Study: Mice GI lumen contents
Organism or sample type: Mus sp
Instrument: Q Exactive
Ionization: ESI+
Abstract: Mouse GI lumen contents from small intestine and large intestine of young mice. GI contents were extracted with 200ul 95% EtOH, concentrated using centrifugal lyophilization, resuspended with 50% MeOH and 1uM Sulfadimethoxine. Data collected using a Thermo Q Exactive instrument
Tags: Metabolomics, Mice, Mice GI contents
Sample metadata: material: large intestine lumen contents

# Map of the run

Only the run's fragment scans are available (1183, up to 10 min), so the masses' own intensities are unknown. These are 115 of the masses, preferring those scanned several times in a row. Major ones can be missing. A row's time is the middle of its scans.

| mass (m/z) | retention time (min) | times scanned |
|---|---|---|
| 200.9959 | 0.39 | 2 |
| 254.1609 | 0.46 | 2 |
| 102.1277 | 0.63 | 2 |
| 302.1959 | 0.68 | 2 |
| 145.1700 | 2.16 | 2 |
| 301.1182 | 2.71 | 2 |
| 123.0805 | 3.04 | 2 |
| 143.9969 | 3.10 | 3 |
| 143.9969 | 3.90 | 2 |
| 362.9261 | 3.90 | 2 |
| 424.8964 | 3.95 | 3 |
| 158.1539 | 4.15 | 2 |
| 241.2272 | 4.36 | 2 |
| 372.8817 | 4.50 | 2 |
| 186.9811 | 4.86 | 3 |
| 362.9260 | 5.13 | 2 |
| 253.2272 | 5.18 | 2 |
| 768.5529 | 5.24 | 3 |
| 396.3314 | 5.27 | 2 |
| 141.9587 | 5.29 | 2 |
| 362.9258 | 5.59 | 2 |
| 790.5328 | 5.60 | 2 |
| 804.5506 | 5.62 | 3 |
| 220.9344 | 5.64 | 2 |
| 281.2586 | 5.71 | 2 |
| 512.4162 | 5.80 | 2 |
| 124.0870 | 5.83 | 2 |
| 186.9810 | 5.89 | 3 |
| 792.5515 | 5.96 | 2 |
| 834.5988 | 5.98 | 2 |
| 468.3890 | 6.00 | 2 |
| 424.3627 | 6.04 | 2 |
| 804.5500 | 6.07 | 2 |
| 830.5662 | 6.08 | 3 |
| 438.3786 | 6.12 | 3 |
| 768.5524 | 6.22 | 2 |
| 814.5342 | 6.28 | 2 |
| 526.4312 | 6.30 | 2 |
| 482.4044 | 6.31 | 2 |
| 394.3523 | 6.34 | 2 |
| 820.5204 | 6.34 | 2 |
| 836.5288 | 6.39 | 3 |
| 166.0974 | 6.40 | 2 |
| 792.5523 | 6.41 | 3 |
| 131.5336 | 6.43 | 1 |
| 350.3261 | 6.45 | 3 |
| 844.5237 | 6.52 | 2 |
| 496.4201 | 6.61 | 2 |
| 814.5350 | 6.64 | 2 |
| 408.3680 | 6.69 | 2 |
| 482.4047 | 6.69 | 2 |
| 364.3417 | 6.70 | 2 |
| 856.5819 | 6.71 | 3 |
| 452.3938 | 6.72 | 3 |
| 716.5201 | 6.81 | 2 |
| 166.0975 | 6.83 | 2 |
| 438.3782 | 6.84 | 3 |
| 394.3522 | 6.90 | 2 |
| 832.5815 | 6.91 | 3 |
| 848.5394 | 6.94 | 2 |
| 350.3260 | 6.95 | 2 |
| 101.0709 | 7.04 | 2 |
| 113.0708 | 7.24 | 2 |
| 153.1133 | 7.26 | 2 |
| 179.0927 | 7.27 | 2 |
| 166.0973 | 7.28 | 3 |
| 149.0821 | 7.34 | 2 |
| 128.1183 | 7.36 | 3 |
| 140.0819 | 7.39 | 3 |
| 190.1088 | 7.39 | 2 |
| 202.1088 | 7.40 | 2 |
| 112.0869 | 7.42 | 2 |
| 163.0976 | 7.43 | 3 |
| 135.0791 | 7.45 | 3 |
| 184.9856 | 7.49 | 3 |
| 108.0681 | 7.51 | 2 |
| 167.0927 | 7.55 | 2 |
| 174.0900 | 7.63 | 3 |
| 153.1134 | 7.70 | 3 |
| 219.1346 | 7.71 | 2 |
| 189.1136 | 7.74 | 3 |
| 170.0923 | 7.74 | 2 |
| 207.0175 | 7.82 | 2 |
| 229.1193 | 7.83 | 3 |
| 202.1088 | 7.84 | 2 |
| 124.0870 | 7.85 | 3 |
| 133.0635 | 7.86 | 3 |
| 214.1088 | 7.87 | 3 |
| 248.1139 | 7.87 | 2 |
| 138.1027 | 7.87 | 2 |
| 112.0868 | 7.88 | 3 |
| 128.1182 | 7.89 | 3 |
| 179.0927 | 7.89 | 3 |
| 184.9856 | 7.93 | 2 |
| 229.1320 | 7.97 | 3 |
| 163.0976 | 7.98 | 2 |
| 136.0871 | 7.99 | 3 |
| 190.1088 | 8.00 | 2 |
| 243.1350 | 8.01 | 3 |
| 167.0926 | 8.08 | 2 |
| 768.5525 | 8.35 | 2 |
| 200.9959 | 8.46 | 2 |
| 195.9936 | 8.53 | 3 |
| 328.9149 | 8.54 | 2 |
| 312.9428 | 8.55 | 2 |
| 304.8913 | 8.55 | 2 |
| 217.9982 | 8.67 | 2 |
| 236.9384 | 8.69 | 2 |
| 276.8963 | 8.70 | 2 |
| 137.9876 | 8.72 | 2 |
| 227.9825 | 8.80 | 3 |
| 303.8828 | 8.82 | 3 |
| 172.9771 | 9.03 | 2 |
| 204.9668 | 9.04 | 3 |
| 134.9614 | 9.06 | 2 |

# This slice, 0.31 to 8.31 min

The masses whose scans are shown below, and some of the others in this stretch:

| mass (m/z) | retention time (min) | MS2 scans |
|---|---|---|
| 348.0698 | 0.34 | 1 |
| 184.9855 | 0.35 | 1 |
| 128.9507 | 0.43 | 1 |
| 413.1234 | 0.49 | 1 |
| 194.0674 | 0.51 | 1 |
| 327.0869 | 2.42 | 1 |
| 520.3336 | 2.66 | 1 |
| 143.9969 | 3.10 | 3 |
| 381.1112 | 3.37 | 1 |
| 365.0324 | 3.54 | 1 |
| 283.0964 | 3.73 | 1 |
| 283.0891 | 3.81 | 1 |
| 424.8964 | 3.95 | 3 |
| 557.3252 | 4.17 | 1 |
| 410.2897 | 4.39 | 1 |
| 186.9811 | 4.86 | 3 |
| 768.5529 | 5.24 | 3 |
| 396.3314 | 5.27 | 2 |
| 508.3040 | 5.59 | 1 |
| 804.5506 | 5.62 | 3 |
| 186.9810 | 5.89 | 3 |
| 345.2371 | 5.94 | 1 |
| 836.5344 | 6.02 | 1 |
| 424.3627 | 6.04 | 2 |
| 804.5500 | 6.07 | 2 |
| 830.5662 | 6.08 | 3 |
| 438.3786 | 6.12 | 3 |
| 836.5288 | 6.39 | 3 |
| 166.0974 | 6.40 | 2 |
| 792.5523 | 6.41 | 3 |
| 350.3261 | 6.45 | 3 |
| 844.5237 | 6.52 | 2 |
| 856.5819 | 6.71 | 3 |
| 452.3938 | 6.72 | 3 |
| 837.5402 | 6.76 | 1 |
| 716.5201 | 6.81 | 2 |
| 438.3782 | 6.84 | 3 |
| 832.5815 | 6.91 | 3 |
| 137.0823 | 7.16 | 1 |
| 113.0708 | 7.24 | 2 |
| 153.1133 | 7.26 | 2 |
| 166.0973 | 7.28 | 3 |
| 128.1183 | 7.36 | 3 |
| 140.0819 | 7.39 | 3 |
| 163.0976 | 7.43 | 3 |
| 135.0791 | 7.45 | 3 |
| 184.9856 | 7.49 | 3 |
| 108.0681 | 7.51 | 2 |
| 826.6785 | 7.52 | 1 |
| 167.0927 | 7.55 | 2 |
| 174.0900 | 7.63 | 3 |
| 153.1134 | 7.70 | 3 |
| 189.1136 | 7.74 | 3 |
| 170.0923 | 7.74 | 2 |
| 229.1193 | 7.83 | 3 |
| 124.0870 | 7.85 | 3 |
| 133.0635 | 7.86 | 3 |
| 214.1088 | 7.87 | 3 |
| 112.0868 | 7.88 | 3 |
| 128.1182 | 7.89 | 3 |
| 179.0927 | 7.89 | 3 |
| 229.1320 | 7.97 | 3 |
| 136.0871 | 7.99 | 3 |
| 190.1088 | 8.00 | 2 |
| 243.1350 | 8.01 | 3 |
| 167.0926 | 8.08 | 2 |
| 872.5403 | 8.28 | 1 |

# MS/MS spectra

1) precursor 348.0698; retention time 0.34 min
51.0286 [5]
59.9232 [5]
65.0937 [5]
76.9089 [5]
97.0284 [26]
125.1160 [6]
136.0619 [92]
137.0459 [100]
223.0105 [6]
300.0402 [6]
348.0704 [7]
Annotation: Likely adenosine 5'-monophosphate, Nc1ncnc2c1ncn2C1OC(COP(=O)(O)O)C(O)C1O (C10H14N5O7P, [M+H]+). Likely class: Purine nucleotides.
Assigned peaks:
  97.0284: C5H5O2+
  136.0619: C5H6N5+ protonated adenine
  137.0459: C5H5N4O+
  348.0704: C10H15N5O7P+ precursor
Structure candidates for C10H14N5O7P [M+H]+, most likely first:
  adenosine 5'-monophosphate, Nc1ncnc2c1ncn2C1OC(COP(=O)(O)O)C(O)C1O: 72%
  2'-Adenylic acid, Nc1ncnc2c1ncn2C1OC(CO)C(O)C1OP(=O)(O)O: 4%
  3'-AMP, Nc1ncnc2c1ncn2C1OC(CO)C(OP(=O)(O)O)C1O: 3%
  something else: 21%

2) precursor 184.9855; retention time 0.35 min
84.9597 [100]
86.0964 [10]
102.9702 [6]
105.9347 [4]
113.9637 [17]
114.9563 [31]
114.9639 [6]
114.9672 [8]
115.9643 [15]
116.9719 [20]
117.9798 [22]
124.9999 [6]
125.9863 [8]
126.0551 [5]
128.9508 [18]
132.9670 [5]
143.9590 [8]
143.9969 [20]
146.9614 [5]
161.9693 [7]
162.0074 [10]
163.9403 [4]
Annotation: Likely inorganic or metal-containing ion.

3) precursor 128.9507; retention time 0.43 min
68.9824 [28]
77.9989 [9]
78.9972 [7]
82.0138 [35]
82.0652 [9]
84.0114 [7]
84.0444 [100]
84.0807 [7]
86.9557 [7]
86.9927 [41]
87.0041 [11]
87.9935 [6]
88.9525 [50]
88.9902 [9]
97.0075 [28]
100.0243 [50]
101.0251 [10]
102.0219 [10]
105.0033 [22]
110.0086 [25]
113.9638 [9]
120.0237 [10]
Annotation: No annotation.

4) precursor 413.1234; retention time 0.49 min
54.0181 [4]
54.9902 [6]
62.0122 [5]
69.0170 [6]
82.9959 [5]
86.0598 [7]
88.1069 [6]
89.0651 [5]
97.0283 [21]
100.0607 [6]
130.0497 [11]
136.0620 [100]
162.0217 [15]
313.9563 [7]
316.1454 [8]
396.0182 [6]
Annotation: Ion C15H21N6O6S+, likely [M+H]+ of C15H20N6O6S; structure open. Likely class: 5'-deoxyribonucleosides. This scan alone may not settle the call.
Assigned peaks:
  82.9959: C4H3S+
  86.0598: C4H8NO+
  97.0283: C5H5O2+
  130.0497: C5H8NO3+
  136.0620: C5H6N5+
  162.0217: C5H8NO3S+
Structure candidates for C15H20N6O6S [M+H]+, most likely first:
  CC(=O)NC(CSCC1OC(n2cnc3c(N)ncnc32)C(O)C1O)C(=O)O (in silico): 19%
  something else: 81%

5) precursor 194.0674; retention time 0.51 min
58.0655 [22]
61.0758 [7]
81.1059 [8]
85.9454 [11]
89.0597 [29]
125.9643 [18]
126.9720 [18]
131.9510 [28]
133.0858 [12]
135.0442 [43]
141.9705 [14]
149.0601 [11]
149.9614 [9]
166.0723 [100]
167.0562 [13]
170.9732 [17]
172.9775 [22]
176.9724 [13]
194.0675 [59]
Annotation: Ion formula probably C7H8N5O2+. This spectrum alone may not be enough to confirm it.

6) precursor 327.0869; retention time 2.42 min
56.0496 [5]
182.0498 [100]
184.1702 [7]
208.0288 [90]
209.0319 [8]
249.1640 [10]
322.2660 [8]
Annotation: [M+H]+ of C11H14N6O4S; best candidate, uncertain: CSc1nc(NC(=O)NC(C(=O)O)C(C)O)c2[nH]cnc2n1.
Assigned peaks:
  56.0496: C3H6N+
  182.0498: C6H8N5S+ (C5H7NO4 lost)
  208.0288: C7H6N5OS+ (C4H9NO3 lost)
Structure candidates for C11H14N6O4S [M+H]+, most likely first:
  CSc1nc(NC(=O)NC(C(=O)O)C(C)O)c2[nH]cnc2n1: 55%
  something else: 45%

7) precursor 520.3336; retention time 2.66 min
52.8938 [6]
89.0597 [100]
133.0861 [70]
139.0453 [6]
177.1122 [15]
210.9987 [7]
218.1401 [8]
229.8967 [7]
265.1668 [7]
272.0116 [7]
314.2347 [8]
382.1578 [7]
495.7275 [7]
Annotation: Likely undecaethylene glycol, OCCOCCOCCOCCOCCOCCOCCOCCOCCOCCOCCO (C22H46O12, [M+NH4]+). Likely class: Organooxygen compounds.
Assigned peaks:
  89.0597: C4H9O2+ (piece *CCOCCO)
  133.0861: C6H13O3+ (piece *CCOCCOCCO)
  177.1122: C8H17O4+ (piece *CCOCCOCCOCCO)
Structure candidates for C22H46O12 [M+NH4]+, most likely first:
  undecaethylene glycol, OCCOCCOCCOCCOCCOCCOCCOCCOCCOCCOCCO: 86%
  something else: 14%

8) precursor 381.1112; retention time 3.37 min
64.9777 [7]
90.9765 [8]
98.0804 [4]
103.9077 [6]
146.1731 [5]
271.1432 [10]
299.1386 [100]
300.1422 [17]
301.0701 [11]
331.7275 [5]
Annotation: Formula candidates: C17H21N2O6S+, score 0.22.

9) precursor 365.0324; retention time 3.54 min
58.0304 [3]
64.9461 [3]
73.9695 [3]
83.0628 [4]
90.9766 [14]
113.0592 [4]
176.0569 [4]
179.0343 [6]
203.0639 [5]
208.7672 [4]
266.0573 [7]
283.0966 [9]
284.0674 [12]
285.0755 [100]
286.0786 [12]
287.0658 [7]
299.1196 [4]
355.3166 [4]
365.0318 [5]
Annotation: Ion C16H13O8S+, likely [M+H]+ of C16H12O8S; structure open.
Assigned peaks:
  179.0343: C9H7O4+ (C7H6O4S lost)
  284.0674: C16H12O5+•
  285.0755: C16H13O5+ (SO3 lost)
  365.0318: C16H13O8S+ precursor

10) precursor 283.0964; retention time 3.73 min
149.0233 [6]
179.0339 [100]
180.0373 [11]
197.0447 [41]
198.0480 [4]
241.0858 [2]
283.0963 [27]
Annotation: Ion C17H15O4+, likely [M+H]+ of C17H14O4; structure open.
Assigned peaks:
  149.0233: C8H5O3+ (C9H10O lost)
  179.0339: C9H7O4+ (C8H8 lost)
  283.0963: C17H15O4+ precursor

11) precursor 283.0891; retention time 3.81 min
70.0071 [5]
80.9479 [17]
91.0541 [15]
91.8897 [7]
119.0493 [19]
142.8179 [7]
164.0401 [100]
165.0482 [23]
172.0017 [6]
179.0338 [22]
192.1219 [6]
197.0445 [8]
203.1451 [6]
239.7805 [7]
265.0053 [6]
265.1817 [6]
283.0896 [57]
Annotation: Formula candidates: C16H15N2OS+, score 0.52. Top candidate: [M+H]+ of C16H14N2OS. Under C16H15N2OS+: fragment formulas: 165.0482 C8H9N2S+, 119.0493 C8H7O+, 91.0541 C7H7+.

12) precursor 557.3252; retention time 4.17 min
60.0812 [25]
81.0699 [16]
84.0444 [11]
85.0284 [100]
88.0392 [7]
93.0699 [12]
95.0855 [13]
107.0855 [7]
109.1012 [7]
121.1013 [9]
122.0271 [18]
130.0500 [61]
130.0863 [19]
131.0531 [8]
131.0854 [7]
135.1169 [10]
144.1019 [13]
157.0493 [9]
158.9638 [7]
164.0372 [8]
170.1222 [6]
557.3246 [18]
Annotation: By mass alone: 144.1019 C7H14NO2+, 135.1169 C10H15+, 131.0854 C10H11+, 130.0863 C6H12NO2+, 130.0500 C5H8NO3+, 121.1013 C9H13+, 109.1012 C8H13+, 107.0855 C8H11+, 95.0855 C7H11+, 93.0699 C7H9+, 88.0392 C3H6NO2+, 85.0284 C4H5O2+, 84.0444 C4H6NO+, 81.0699 C6H9+, 60.0812 C3H10N+. Commonly read as 85.0284 (the acylcarnitine marker), though other structures fit. Formula candidates: C28H49N2O7S+, score 0.19.

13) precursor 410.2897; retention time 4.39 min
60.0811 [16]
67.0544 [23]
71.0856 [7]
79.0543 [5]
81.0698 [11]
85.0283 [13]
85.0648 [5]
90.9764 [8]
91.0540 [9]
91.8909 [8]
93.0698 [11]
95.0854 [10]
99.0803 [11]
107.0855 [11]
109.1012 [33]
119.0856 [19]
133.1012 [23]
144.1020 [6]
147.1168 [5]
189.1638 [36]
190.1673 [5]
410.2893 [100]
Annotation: Ion C23H40NO5+, likely [M+H]+ of C23H39NO5; structure open.
Assigned peaks:
  60.0811: C3H10N+
  67.0544: C5H7+
  71.0856: C5H11+
  79.0543: C6H7+
  81.0698: C6H9+
  85.0283: C4H5O2+
  85.0648: C5H9O+
  91.0540: C7H7+
  93.0698: C7H9+
  95.0854: C7H11+
  99.0803: C6H11O+
  107.0855: C8H11+
  109.1012: C8H13+
  119.0856: C9H11+
  133.1012: C10H13+
  144.1020: C7H14NO2+
  147.1168: C11H15+
  189.1638: C14H21+
  410.2893: C23H40NO5+ precursor

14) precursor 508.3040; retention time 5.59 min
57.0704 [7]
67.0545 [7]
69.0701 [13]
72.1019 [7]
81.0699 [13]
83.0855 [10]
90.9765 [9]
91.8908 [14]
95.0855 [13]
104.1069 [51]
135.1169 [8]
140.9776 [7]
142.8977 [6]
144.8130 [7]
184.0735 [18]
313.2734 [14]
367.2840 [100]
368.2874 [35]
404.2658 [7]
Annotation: Ion formula probably C24H47NO8P+. Likely class: Glycerophospholipids.
Assigned peaks:
  57.0704: C4H9+
  67.0545: C5H7+
  69.0701: C5H9+
  81.0699: C6H9+
  83.0855: C6H11+
  95.0855: C7H11+
  104.1069: C5H14NO+
  135.1169: C10H15+
  184.0735: C5H15NO4P+
  313.2734: C19H37O3+ (C5H10NO5P lost)
  367.2840: C22H39O4+ (C2H8NO4P lost)

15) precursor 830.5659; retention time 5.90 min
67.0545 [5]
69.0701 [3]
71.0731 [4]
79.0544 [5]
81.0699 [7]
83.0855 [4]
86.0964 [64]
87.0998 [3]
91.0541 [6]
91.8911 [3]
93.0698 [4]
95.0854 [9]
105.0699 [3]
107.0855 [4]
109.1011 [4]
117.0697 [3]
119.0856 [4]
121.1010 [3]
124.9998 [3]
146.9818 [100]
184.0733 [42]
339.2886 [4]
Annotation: Probably PC 38:5, C46H82NO8P, as [M+Na]+.
Assigned peaks:
  67.0545: C5H7+
  79.0544: C6H7+
  81.0699: C6H9+
  83.0855: C6H11+
  86.0964: C5H12N+
  91.0541: C7H7+
  93.0698: C7H9+
  95.0854: C7H11+
  109.1011: C8H13+
  119.0856: C9H11+
  146.9818: C2H5NaO4P+

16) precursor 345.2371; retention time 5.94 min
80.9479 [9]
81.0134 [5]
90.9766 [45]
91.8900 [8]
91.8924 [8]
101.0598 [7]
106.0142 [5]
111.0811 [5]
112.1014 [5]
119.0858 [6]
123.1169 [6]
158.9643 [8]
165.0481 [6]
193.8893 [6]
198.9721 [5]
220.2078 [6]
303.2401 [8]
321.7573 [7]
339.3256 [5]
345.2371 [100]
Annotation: By mass alone: 123.1169 C9H15+, 119.0858 C9H11+, 111.0811 C7H11O+, 101.0598 C5H9O2+.

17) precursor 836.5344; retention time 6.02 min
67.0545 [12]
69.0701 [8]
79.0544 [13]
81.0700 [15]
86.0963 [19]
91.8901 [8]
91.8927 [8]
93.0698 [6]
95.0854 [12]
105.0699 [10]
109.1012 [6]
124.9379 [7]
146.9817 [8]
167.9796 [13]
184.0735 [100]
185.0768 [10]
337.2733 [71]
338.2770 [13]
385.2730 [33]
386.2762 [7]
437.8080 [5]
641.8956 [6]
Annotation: By mass alone: 109.1012 C8H13+, 105.0699 C8H9+, 95.0854 C7H11+, 93.0698 C7H9+, 86.0963 C5H12N+, 81.0700 C6H9+, 79.0544 C6H7+, 69.0701 C5H9+, 67.0545 C5H7+.

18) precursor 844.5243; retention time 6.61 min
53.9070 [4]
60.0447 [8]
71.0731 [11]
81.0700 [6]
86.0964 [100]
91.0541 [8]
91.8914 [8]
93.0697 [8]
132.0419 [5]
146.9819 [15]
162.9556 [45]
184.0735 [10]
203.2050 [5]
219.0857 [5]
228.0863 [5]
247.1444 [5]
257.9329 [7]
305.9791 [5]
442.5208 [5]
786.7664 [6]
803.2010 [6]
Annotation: By mass alone: 93.0697 C7H9+, 91.0541 C7H7+, 86.0964 C5H12N+, 81.0700 C6H9+, 60.0447 C2H6NO+.

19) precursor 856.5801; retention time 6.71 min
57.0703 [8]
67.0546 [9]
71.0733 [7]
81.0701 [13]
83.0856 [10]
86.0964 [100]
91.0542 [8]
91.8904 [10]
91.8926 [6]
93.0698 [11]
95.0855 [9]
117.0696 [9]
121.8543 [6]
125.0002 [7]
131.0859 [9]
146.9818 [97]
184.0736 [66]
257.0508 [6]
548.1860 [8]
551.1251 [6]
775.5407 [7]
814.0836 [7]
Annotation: Probably PC 40:6, C48H84NO8P, as [M+Na]+.
Assigned peaks:
  57.0703: C4H9+
  67.0546: C5H7+
  81.0701: C6H9+
  83.0856: C6H11+
  86.0964: C5H12N+
  91.0542: C7H7+
  93.0698: C7H9+
  95.0855: C7H11+
  117.0696: C9H9+
  131.0859: C10H11+
  146.9818: C2H5NaO4P+

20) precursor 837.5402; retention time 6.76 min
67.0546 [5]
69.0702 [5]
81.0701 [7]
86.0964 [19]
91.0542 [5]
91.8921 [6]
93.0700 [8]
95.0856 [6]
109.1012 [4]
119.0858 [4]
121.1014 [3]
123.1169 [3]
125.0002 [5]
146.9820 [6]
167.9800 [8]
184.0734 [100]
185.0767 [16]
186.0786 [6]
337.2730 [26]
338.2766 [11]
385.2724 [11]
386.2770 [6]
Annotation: By mass alone: 95.0856 C7H11+, 93.0700 C7H9+, 91.0542 C7H7+, 86.0964 C5H12N+, 81.0701 C6H9+, 69.0702 C5H9+.

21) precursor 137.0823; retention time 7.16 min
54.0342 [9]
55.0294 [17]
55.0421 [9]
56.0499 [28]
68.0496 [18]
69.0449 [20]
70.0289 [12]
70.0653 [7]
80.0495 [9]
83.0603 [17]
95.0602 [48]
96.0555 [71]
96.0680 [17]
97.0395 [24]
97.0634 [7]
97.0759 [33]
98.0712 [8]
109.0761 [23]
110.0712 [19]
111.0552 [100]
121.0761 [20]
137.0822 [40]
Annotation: Composition C6H9N4+; not identified further.
Assigned peaks:
  54.0342: C3H4N+ (C3H5N3 lost)
  55.0294: C2H3N2+ (C4H6N2 lost)
  56.0499: C3H6N+ (C3H3N3 lost)
  68.0496: C4H6N+ (C2H3N3 lost)
  69.0449: C3H5N2+ (C3H4N2 lost)
  70.0653: C4H8N+ (C2HN3 lost)
  80.0495: C5H6N+ (CH3N3 lost)
  83.0603: C4H7N2+ (C2H2N2 lost)
  95.0602: C5H7N2+ (CH2N2 lost)
  96.0555: C4H6N3+ (C2H3N lost)
  97.0759: C5H9N2+ (CN2 lost)
  98.0712: C4H8N3+ (C2HN lost)
  110.0712: C5H8N3+ (HCN lost)
  137.0822: C6H9N4+ precursor

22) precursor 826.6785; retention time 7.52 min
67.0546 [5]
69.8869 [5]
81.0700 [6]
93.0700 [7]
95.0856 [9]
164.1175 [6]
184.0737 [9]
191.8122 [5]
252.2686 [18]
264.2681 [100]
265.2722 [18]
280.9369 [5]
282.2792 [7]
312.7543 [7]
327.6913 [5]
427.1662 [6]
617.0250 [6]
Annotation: Probably HexCer 42:2;O3, C48H91NO9, as [M+H]+.
Assigned peaks:
  67.0546: C5H7+
  81.0700: C6H9+
  93.0700: C7H9+
  95.0856: C7H11+
  252.2686: C17H34N+
  264.2681: C18H34N+
  282.2792: C18H36NO+

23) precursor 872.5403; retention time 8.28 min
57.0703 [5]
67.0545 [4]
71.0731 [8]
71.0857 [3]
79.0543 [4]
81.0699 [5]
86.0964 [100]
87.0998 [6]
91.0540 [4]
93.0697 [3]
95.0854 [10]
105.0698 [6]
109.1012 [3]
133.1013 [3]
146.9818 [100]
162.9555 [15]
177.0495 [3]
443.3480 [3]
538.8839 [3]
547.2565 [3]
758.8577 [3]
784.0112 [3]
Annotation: By mass alone: 105.0698 C8H9+, 95.0854 C7H11+, 86.0964 C5H12N+, 81.0699 C6H9+, 57.0703 C4H9+. Commonly read as 86.0964 (leucine or isoleucine immonium), though other structures fit.

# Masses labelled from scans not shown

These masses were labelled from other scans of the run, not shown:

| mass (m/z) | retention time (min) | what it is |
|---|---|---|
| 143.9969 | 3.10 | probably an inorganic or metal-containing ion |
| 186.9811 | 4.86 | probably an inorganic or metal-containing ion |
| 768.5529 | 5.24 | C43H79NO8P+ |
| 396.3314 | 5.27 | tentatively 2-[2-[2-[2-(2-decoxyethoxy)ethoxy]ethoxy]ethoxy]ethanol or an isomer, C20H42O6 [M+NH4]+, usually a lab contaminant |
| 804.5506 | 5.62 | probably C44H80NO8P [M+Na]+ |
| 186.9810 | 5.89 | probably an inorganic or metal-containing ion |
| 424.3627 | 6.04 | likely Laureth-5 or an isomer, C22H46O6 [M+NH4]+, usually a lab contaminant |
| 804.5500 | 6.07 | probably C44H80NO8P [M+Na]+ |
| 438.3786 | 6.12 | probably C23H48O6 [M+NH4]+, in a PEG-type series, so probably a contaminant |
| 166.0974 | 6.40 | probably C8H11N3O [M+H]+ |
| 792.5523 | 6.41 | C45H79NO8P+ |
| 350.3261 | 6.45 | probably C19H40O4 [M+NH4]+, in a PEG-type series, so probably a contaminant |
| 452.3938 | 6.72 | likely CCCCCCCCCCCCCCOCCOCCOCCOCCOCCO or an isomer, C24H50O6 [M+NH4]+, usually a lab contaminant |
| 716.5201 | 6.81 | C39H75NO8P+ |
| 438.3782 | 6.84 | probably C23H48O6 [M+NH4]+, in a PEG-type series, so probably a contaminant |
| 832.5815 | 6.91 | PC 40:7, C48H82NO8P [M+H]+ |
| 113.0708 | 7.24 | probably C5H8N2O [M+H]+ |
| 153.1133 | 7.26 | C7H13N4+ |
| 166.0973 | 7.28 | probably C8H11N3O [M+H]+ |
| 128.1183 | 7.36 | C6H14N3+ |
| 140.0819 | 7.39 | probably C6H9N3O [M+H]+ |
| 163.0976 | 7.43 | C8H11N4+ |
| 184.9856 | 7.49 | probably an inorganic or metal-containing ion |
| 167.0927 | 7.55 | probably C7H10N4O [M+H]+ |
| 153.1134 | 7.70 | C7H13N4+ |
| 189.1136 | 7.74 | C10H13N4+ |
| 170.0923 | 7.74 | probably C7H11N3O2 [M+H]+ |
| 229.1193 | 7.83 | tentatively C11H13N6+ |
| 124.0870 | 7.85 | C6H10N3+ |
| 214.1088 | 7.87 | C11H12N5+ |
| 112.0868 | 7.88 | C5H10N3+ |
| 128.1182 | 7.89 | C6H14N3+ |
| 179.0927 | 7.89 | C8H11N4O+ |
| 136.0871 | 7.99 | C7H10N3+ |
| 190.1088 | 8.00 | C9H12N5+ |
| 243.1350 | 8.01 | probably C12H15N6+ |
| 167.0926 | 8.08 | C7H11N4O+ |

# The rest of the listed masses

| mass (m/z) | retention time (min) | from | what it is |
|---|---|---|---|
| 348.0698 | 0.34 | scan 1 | likely adenosine 5'-monophosphate, C10H14N5O7P [M+H]+ |
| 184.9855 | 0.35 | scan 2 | probably an inorganic or metal-containing ion |
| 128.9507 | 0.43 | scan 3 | no label |
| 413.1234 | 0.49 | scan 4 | probably C15H20N6O6S [M+H]+ |
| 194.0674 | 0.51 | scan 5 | tentatively C7H8N5O2+ |
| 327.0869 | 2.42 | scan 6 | tentatively CSc1nc(NC(=O)NC(C(=O)O)C(C)O)c2[nH]cnc2n1, C11H14N6O4S [M+H]+ |
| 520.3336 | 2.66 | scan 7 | likely undecaethylene glycol, C22H46O12 [M+NH4]+, usually a lab contaminant |
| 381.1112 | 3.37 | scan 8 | no label |
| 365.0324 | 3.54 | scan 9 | probably C16H12O8S [M+H]+ |
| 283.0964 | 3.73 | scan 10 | probably C17H14O4 [M+H]+ |
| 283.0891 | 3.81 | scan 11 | no label |
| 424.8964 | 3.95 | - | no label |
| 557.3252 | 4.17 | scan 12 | no label |
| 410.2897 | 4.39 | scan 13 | probably C23H39NO5 [M+H]+ |
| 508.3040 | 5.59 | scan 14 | tentatively C24H47NO8P+ |
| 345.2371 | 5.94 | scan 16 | no label |
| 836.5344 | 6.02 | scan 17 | no label |
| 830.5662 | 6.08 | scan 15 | likely PC 38:5, C46H82NO8P [M+Na]+ |
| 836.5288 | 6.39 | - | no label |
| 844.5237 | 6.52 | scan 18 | no label |
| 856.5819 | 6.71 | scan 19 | likely PC 40:6, C48H84NO8P [M+Na]+ |
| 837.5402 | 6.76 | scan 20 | no label |
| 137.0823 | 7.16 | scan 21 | C6H9N4+ |
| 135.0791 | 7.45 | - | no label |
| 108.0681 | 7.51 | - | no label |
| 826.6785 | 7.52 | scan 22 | likely HexCer 42:2;O3, C48H91NO9 [M+H]+ |
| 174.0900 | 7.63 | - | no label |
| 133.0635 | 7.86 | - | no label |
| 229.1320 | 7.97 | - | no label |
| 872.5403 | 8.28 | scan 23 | no label |